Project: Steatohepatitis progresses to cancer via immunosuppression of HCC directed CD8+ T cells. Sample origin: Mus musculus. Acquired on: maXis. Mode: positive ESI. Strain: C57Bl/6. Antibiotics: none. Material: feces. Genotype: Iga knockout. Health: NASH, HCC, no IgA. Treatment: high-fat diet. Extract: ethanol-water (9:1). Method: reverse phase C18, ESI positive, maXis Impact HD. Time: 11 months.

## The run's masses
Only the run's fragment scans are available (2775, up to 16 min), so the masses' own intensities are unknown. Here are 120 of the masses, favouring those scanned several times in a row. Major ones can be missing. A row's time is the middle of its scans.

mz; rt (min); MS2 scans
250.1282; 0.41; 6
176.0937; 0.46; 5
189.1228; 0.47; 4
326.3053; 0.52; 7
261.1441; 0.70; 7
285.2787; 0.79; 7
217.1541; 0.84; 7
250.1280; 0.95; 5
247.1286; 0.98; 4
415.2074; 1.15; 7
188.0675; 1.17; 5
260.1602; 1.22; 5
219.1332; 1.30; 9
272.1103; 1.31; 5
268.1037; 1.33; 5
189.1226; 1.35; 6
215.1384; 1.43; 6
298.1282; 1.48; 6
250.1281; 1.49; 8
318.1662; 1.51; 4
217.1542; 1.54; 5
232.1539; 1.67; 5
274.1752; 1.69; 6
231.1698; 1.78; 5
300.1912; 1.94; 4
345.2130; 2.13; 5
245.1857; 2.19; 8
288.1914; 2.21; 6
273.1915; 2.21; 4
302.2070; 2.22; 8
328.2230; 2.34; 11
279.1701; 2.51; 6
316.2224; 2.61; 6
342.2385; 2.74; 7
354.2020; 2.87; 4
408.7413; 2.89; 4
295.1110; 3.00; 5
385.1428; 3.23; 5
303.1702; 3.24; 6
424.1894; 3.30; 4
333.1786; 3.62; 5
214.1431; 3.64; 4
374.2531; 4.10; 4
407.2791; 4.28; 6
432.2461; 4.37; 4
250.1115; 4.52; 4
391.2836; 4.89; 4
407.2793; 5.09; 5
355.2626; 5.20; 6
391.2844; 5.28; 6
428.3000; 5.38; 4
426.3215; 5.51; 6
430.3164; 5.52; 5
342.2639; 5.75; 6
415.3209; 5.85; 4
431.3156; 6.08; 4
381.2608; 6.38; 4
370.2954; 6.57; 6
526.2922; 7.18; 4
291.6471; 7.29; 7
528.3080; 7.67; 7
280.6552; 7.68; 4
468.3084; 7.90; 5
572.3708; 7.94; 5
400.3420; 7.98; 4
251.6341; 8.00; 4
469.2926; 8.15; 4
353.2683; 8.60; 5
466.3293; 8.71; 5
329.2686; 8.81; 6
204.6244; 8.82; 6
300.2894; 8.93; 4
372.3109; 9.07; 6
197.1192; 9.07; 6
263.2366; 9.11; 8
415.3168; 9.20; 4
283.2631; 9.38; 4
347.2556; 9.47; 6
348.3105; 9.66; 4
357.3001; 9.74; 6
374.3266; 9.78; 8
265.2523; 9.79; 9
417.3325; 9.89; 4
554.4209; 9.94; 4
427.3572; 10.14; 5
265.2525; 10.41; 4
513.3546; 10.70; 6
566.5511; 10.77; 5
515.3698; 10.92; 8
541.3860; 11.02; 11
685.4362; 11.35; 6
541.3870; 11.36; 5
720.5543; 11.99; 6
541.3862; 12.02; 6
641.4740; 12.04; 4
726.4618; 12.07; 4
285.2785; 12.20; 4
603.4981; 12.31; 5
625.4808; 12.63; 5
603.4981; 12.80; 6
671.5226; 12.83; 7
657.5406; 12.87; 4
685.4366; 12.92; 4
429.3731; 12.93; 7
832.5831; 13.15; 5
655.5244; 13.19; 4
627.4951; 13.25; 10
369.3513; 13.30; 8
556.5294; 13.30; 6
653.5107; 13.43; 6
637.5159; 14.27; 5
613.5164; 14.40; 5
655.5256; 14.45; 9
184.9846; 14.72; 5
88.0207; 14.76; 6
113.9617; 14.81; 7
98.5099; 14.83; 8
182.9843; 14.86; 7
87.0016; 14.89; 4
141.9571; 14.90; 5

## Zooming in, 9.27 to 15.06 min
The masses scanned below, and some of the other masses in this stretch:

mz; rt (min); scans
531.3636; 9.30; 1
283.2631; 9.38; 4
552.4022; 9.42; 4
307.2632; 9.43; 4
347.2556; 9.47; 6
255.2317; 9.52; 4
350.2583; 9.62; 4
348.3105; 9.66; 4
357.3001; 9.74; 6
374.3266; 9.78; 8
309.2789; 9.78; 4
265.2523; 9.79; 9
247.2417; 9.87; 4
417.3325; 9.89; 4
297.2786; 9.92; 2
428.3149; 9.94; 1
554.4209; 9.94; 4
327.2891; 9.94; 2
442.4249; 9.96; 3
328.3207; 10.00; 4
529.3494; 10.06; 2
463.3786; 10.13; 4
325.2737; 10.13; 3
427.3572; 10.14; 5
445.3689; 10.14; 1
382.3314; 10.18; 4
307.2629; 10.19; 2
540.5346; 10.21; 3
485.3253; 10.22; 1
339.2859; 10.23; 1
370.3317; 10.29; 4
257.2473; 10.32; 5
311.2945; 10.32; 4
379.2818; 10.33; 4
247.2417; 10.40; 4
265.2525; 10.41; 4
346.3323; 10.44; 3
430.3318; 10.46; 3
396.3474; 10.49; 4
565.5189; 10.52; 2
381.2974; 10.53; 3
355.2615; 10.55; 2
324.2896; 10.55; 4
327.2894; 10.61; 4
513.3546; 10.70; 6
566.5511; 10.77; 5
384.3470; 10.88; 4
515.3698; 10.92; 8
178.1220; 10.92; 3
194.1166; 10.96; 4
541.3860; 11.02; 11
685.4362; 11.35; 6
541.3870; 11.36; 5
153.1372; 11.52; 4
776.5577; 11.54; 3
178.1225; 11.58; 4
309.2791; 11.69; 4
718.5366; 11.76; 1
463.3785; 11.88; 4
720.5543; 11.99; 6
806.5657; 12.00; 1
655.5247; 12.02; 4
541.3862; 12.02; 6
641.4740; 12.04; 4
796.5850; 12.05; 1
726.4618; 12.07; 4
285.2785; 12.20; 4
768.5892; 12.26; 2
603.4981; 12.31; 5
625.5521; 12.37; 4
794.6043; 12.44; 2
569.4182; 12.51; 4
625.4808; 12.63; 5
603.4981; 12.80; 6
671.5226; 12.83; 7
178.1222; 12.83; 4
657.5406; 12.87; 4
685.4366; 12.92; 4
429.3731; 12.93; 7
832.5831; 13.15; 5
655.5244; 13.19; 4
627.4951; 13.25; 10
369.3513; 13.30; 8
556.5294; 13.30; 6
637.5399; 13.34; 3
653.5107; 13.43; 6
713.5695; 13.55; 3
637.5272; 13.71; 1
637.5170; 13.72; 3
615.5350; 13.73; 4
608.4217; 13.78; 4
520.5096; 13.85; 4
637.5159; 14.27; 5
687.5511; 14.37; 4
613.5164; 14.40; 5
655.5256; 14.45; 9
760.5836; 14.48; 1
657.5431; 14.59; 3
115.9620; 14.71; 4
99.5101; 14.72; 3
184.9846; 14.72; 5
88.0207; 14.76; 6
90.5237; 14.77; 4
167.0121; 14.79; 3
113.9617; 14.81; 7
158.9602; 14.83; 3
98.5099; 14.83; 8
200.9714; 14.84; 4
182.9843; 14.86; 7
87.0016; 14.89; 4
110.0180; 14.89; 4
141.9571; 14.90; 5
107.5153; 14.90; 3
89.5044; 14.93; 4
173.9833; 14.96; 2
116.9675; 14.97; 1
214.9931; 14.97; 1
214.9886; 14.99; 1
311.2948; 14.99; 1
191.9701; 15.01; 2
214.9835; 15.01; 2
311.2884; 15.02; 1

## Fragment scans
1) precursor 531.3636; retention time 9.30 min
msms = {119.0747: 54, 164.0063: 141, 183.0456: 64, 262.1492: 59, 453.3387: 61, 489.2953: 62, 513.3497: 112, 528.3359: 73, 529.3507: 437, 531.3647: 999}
Tentative composition C30H52NaO6+. A better scan would help confirm this.

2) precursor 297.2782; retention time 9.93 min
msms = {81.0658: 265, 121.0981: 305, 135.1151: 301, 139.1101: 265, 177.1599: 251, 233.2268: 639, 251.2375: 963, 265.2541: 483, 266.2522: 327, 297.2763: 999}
The ion is C19H37O2+.

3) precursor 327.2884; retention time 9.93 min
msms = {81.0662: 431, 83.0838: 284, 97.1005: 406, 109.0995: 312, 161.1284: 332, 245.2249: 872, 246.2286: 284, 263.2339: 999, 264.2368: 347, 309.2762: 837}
The ion is C20H39O3+. A better scan would help confirm this.

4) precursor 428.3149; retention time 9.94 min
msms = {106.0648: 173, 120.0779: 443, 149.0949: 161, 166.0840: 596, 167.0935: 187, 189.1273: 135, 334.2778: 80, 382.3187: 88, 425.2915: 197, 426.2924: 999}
Assigned product ions: 149.0949 C10H13O+, 106.0648 C7H8N+. Tentative composition C27H42NO3+.

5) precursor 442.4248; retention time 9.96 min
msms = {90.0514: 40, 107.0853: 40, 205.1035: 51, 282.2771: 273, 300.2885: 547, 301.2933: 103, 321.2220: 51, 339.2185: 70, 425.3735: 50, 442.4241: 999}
Assigned ions: 300.2885 C18H38NO2+, 282.2771 C18H36NO+. The ion is C27H56NO3+. Confidence 0.91.

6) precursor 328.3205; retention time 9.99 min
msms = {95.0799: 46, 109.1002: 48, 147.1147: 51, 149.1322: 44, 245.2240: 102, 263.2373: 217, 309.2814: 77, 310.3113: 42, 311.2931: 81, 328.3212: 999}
Neutral losses: NH3 to 311.2931. Fragments with one fitting formula: 109.1002 C8H13+.

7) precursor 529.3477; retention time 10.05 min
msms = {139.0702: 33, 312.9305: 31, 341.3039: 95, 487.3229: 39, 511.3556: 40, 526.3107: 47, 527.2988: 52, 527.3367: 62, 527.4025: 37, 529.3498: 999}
Unknown.

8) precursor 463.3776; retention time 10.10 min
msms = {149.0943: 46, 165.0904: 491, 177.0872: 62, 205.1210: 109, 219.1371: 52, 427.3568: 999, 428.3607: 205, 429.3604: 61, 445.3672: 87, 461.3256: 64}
The ion is C29H51O4+. A better scan would help confirm this.

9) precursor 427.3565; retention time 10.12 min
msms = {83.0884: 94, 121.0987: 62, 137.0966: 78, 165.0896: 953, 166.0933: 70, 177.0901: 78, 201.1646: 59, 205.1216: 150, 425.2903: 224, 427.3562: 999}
Likely formula C29H46O2 ([M+H]+, ion C29H47O2+). Confidence 0.95.
Structure candidates for C29H46O2 [M+H]+, most likely first: CC(C)=CCCC(C)=CCCC(C)CCCC1(C)CCc2c(C)c(O)c(C)c(C)c2O1, p=0.32; C=CC(C(C)CCC=C(C)CCCC(C)C)C1(C)CCc2c(C)c(O)c(C)c(C)c2O1, p=0.14; Cc1c(C)c2c(c(C)c1O)CCC(C)(CCCC(C)CC=CC(C)C=CCC(C)C)O2, p=0.06; something else, p=0.48

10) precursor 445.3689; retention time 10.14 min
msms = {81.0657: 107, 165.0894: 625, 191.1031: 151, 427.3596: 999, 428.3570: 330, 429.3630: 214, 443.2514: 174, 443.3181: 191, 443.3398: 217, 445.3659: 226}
Tentative composition C29H49O3+. A better scan would help confirm this.

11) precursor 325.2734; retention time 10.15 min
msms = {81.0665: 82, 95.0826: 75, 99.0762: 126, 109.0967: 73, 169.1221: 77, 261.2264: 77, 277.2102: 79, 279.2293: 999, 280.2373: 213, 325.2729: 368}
Likely formula C20H36O3 ([M+H]+, ion C20H37O3+). Confidence 0.82.

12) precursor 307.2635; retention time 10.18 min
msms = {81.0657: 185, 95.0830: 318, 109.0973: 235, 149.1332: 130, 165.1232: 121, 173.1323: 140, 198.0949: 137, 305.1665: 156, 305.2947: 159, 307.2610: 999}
Tentative composition C20H35O2+. Much of the strong signal is not assigned to this ion.

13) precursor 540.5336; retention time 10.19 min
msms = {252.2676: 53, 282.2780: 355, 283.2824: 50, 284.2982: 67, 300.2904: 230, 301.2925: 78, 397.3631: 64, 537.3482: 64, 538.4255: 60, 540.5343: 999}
Assigned ions: 397.3631 C25H49O3+, 282.2780 C18H36NO+. Tentative composition C34H70NO3+.

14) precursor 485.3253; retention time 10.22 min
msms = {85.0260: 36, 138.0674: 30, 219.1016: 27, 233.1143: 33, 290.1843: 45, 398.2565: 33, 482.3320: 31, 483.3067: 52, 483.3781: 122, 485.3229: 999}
Tentative composition C30H45O5+.

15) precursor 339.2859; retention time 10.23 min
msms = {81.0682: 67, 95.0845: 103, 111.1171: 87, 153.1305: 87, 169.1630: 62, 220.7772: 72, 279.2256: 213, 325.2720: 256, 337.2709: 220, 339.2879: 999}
Fragments with one fitting formula: 95.0845 C7H11+.

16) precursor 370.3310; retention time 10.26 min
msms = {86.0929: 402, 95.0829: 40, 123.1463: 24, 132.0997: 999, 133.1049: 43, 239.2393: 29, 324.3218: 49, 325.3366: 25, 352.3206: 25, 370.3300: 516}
The ion is C22H44NO3+. A better scan would help confirm this. Much of the strong signal is not assigned to this ion.

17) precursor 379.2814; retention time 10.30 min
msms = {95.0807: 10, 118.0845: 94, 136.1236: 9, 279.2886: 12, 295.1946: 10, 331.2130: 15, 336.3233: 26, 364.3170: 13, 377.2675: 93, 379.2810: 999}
Tentative composition C21H40NaO4+. A better scan would help confirm this.

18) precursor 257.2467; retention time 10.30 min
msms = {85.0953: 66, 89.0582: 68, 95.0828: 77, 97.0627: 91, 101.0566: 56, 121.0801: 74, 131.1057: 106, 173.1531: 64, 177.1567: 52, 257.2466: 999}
Fragments: 173.1531 C10H21O2+, 131.1057 C7H15O2+. The ion is C16H33O2+.

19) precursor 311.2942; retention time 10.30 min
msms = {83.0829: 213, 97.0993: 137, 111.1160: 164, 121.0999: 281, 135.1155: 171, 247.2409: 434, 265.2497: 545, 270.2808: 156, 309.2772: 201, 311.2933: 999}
Assigned ions: 265.2497 C18H33O+, 247.2409 C18H31+, 135.1155 C10H15+, 121.0999 C9H13+. Likely the lipid FA 18:1 ethyl ester (C20H38O2, [M+H]+). Confidence 0.74.

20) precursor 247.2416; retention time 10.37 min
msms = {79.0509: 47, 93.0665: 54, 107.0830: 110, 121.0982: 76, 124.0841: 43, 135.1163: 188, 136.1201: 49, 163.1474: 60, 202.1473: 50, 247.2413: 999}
Assigned product ions: 163.1474 C12H19+, 135.1163 C10H15+. The ion is C18H31+.

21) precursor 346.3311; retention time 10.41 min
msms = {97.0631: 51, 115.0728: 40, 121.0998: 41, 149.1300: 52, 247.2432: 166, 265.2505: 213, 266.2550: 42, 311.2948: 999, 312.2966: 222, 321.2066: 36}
Tentative composition C20H44NO3+. Another ion of the same compound would help confirm this.

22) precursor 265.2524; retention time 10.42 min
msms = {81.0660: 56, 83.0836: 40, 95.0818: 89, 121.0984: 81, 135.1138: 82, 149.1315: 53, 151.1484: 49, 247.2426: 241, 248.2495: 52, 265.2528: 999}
Fragments with one fitting formula: 149.1315 C11H17+.

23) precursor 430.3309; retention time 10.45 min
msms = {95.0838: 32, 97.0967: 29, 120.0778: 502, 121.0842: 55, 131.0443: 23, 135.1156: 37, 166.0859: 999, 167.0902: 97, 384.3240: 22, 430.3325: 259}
Likely formula C27H43NO3 ([M+H]+, ion C27H44NO3+). Confidence 0.96.

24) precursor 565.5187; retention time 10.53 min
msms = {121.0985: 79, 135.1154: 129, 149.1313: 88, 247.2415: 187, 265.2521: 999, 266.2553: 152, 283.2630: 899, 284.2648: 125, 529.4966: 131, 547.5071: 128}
The ion is C36H69O4+. A better scan would help confirm this.

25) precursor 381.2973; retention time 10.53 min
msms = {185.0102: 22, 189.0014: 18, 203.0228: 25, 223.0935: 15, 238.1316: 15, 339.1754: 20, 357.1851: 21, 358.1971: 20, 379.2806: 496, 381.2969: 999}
Tentative composition C21H42NaO4+. A better scan would help confirm this.

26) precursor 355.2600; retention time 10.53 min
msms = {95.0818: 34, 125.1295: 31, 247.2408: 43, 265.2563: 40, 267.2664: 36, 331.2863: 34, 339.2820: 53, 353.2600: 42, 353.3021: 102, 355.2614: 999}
Unknown.

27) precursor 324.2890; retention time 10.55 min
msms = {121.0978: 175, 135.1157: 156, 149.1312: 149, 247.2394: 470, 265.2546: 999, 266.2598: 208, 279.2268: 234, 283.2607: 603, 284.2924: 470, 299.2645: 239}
The ion is C20H38NO2+.

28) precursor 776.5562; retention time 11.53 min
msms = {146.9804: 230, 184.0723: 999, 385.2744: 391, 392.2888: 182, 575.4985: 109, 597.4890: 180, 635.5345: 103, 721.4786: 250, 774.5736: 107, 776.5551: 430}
Peaks explained: 392.2888 C20H43NO4P+, 184.0723 C5H15NO4P+. The ion is C45H79NO7P+. Confidence 0.94.

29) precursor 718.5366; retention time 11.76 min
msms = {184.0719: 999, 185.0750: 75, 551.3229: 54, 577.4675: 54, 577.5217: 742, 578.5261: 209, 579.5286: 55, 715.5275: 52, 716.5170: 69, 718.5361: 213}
The ion is C39H77NO8P+. A better scan would help confirm this. Confidence 0.95.

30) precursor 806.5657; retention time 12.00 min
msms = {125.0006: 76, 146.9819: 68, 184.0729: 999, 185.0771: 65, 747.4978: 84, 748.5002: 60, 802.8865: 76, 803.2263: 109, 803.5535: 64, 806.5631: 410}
Likely formula C46H80NO8P ([M+H]+, ion C46H81NO8P+). A better scan would help confirm this. Confidence 0.87.

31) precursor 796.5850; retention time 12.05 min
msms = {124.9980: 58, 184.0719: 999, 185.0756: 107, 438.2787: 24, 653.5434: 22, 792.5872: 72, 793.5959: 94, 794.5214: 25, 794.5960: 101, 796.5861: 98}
The ion is C45H83NO8P+. Confidence 0.99. Likely class: Glycerophospholipids.

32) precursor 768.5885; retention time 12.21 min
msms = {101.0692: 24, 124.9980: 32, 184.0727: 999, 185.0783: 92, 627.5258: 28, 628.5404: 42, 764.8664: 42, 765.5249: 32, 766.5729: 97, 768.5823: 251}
Fragment formulas: 628.5404 C37H75NO4P+, 184.0727 C5H15NO4P+. ether phosphatidylcholine; PC O-36:4; C44H82NO7P; [M+H]+. Only the total of carbons and double bonds is known.

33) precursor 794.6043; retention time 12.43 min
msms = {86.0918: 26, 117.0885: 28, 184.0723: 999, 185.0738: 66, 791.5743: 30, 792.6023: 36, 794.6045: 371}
ether phosphatidylcholine; PC O-38:5; C46H84NO7P; [M+H]+.

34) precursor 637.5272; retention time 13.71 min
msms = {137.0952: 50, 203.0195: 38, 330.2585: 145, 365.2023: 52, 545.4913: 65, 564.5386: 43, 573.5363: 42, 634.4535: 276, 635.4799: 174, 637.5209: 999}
Fragments with one fitting formula: 137.0952 C9H13O+.

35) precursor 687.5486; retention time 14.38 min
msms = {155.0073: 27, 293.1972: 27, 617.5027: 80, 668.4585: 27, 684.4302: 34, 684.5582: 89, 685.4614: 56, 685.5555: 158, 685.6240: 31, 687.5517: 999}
Unknown.

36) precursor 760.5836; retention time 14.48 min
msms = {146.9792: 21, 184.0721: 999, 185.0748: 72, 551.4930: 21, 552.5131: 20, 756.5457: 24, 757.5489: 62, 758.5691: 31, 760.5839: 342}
Likely formula C42H82NO8P ([M+H]+, ion C42H83NO8P+). A better scan would help confirm this. Confidence 0.87.

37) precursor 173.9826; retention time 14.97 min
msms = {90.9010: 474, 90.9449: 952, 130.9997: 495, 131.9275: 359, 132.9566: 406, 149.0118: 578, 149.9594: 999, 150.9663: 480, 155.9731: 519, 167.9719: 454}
Unknown.

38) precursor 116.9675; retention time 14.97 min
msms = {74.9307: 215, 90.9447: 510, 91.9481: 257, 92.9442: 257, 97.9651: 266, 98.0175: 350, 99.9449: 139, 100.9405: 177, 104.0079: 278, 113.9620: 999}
Likely inorganic or metal-containing ion. Confidence 0.65.

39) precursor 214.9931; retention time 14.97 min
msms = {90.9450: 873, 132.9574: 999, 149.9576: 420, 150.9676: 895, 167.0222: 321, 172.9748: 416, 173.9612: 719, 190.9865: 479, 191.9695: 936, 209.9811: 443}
Likely inorganic or metal-containing ion. Confidence 0.65.

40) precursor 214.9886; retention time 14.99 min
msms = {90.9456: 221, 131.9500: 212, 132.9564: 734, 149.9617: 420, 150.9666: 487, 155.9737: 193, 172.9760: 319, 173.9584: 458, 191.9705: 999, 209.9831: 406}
Likely inorganic or metal-containing ion. Confidence 0.80.

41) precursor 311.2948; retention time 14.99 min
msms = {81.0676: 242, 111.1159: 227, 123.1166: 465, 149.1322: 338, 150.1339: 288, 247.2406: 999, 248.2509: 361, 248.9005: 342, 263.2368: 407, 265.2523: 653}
Neutral losses: C2H6O to 265.2523. Fragments with one fitting formula: 123.1166 C9H15+, 111.1159 C8H15+.

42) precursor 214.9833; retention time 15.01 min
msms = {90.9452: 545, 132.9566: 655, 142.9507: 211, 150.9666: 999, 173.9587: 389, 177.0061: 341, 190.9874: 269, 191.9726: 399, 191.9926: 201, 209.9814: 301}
Likely inorganic or metal-containing ion. Confidence 0.80.

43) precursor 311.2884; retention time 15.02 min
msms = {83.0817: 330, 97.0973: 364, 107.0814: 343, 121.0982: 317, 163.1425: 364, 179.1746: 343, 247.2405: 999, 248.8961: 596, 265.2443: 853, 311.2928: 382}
Neutral losses: C2H6O to 265.2443.

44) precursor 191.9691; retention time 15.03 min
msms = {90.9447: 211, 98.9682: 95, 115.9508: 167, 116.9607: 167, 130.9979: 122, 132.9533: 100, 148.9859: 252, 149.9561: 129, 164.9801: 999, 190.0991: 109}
Likely inorganic or metal-containing ion. Confidence 0.65.

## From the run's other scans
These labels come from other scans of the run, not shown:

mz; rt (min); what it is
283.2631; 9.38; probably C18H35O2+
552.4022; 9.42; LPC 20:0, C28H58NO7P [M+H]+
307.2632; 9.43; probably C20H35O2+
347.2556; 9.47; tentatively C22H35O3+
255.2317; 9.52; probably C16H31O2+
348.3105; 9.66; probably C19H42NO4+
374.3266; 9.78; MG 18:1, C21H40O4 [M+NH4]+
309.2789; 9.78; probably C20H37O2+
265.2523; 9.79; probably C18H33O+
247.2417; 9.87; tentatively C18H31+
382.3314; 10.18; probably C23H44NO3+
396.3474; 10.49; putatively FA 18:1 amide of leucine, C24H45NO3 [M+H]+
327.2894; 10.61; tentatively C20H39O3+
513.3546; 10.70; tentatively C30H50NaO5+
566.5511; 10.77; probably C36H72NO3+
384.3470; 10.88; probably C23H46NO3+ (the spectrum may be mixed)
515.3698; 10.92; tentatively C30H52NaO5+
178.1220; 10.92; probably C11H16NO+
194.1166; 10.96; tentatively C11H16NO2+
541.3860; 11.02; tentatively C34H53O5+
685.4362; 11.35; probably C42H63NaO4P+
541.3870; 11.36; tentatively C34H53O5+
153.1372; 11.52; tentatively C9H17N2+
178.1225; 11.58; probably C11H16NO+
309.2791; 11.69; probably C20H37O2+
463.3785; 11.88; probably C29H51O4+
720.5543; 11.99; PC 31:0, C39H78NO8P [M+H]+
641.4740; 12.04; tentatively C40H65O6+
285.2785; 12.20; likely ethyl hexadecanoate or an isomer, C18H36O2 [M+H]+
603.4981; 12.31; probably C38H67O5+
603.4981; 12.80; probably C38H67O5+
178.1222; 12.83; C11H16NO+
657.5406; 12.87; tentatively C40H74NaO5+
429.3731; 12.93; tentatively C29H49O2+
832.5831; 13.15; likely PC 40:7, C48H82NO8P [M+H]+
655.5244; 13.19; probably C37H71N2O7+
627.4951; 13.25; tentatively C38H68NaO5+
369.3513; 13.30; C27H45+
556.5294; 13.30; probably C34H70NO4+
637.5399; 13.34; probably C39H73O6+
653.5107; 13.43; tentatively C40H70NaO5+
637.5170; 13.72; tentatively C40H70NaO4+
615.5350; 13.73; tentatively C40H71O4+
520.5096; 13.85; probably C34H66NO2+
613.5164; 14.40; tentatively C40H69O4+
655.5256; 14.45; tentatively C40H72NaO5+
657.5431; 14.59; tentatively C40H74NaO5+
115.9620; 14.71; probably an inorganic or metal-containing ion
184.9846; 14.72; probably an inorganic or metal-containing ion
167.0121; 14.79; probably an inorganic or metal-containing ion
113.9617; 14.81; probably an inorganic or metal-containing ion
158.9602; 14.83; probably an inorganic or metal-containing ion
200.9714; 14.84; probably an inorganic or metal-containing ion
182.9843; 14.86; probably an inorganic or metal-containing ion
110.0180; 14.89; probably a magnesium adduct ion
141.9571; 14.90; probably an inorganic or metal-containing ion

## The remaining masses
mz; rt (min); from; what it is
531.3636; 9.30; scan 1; tentatively C30H52NaO6+
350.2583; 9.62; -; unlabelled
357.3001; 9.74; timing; probably [M+H]+ of the molecule that gives 374.3266 (MG 18:1)
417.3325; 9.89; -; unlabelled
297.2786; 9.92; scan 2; probably C19H37O2+
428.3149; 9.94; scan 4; tentatively C27H42NO3+
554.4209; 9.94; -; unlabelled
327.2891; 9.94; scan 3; probably C20H39O3+
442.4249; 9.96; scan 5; C27H56NO3+
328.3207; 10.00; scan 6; unlabelled
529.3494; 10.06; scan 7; unlabelled
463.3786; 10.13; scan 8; probably C29H51O4+
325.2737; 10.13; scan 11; probably C20H36O3 [M+H]+
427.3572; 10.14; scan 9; probably C29H46O2 [M+H]+
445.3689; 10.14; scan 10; tentatively C29H49O3+
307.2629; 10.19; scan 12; tentatively C20H35O2+ (the spectrum may be mixed)
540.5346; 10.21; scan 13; tentatively C34H70NO3+
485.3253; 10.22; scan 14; tentatively C30H45O5+
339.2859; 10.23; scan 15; unlabelled
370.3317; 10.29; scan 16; probably C22H44NO3+ (the spectrum may be mixed)
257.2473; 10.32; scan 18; probably C16H33O2+
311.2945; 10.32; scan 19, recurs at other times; likely FA 18:1 ethyl ester, C20H38O2 [M+H]+ (perhaps background, or a peak's tail)
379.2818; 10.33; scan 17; tentatively C21H40NaO4+
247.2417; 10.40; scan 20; probably C18H31+
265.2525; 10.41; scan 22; unlabelled
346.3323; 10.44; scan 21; tentatively C20H44NO3+
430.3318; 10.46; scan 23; probably C27H43NO3 [M+H]+
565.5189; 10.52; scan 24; probably C36H69O4+
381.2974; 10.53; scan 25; tentatively C21H42NaO4+
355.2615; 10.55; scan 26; unlabelled
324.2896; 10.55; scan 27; probably C20H38NO2+
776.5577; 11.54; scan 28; C45H79NO7P+
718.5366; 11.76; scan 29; probably C39H77NO8P+
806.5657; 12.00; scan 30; probably C46H80NO8P [M+H]+
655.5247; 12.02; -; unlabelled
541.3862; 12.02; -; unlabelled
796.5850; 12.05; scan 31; C45H83NO8P+
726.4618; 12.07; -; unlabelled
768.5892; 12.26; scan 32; PC O-36:4, C44H82NO7P [M+H]+
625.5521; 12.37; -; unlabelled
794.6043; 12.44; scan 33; PC O-38:5, C46H84NO7P [M+H]+
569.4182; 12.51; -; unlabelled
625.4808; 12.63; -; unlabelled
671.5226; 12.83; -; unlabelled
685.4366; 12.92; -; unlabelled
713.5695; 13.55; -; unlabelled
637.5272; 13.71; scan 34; unlabelled
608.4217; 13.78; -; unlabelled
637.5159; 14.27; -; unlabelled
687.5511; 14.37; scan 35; unlabelled
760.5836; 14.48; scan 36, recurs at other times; probably C42H82NO8P [M+H]+ (perhaps background, or a peak's tail)
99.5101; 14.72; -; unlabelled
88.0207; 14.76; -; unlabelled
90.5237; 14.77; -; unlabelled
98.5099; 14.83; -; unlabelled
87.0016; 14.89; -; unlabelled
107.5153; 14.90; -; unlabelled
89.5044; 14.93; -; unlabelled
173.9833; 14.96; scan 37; unlabelled
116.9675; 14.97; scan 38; probably an inorganic or metal-containing ion
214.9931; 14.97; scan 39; probably an inorganic or metal-containing ion
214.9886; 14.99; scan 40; probably an inorganic or metal-containing ion
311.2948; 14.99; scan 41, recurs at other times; unlabelled (perhaps background, or a peak's tail)
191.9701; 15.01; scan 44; probably an inorganic or metal-containing ion
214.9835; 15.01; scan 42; probably an inorganic or metal-containing ion
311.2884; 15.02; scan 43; unlabelled

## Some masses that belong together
- At 9.78 min, 2 masses probably come from one molecule, MG 18:1 (C21H40O4): 374.3266 [M+NH4]+ and 357.3001 [M+H]+.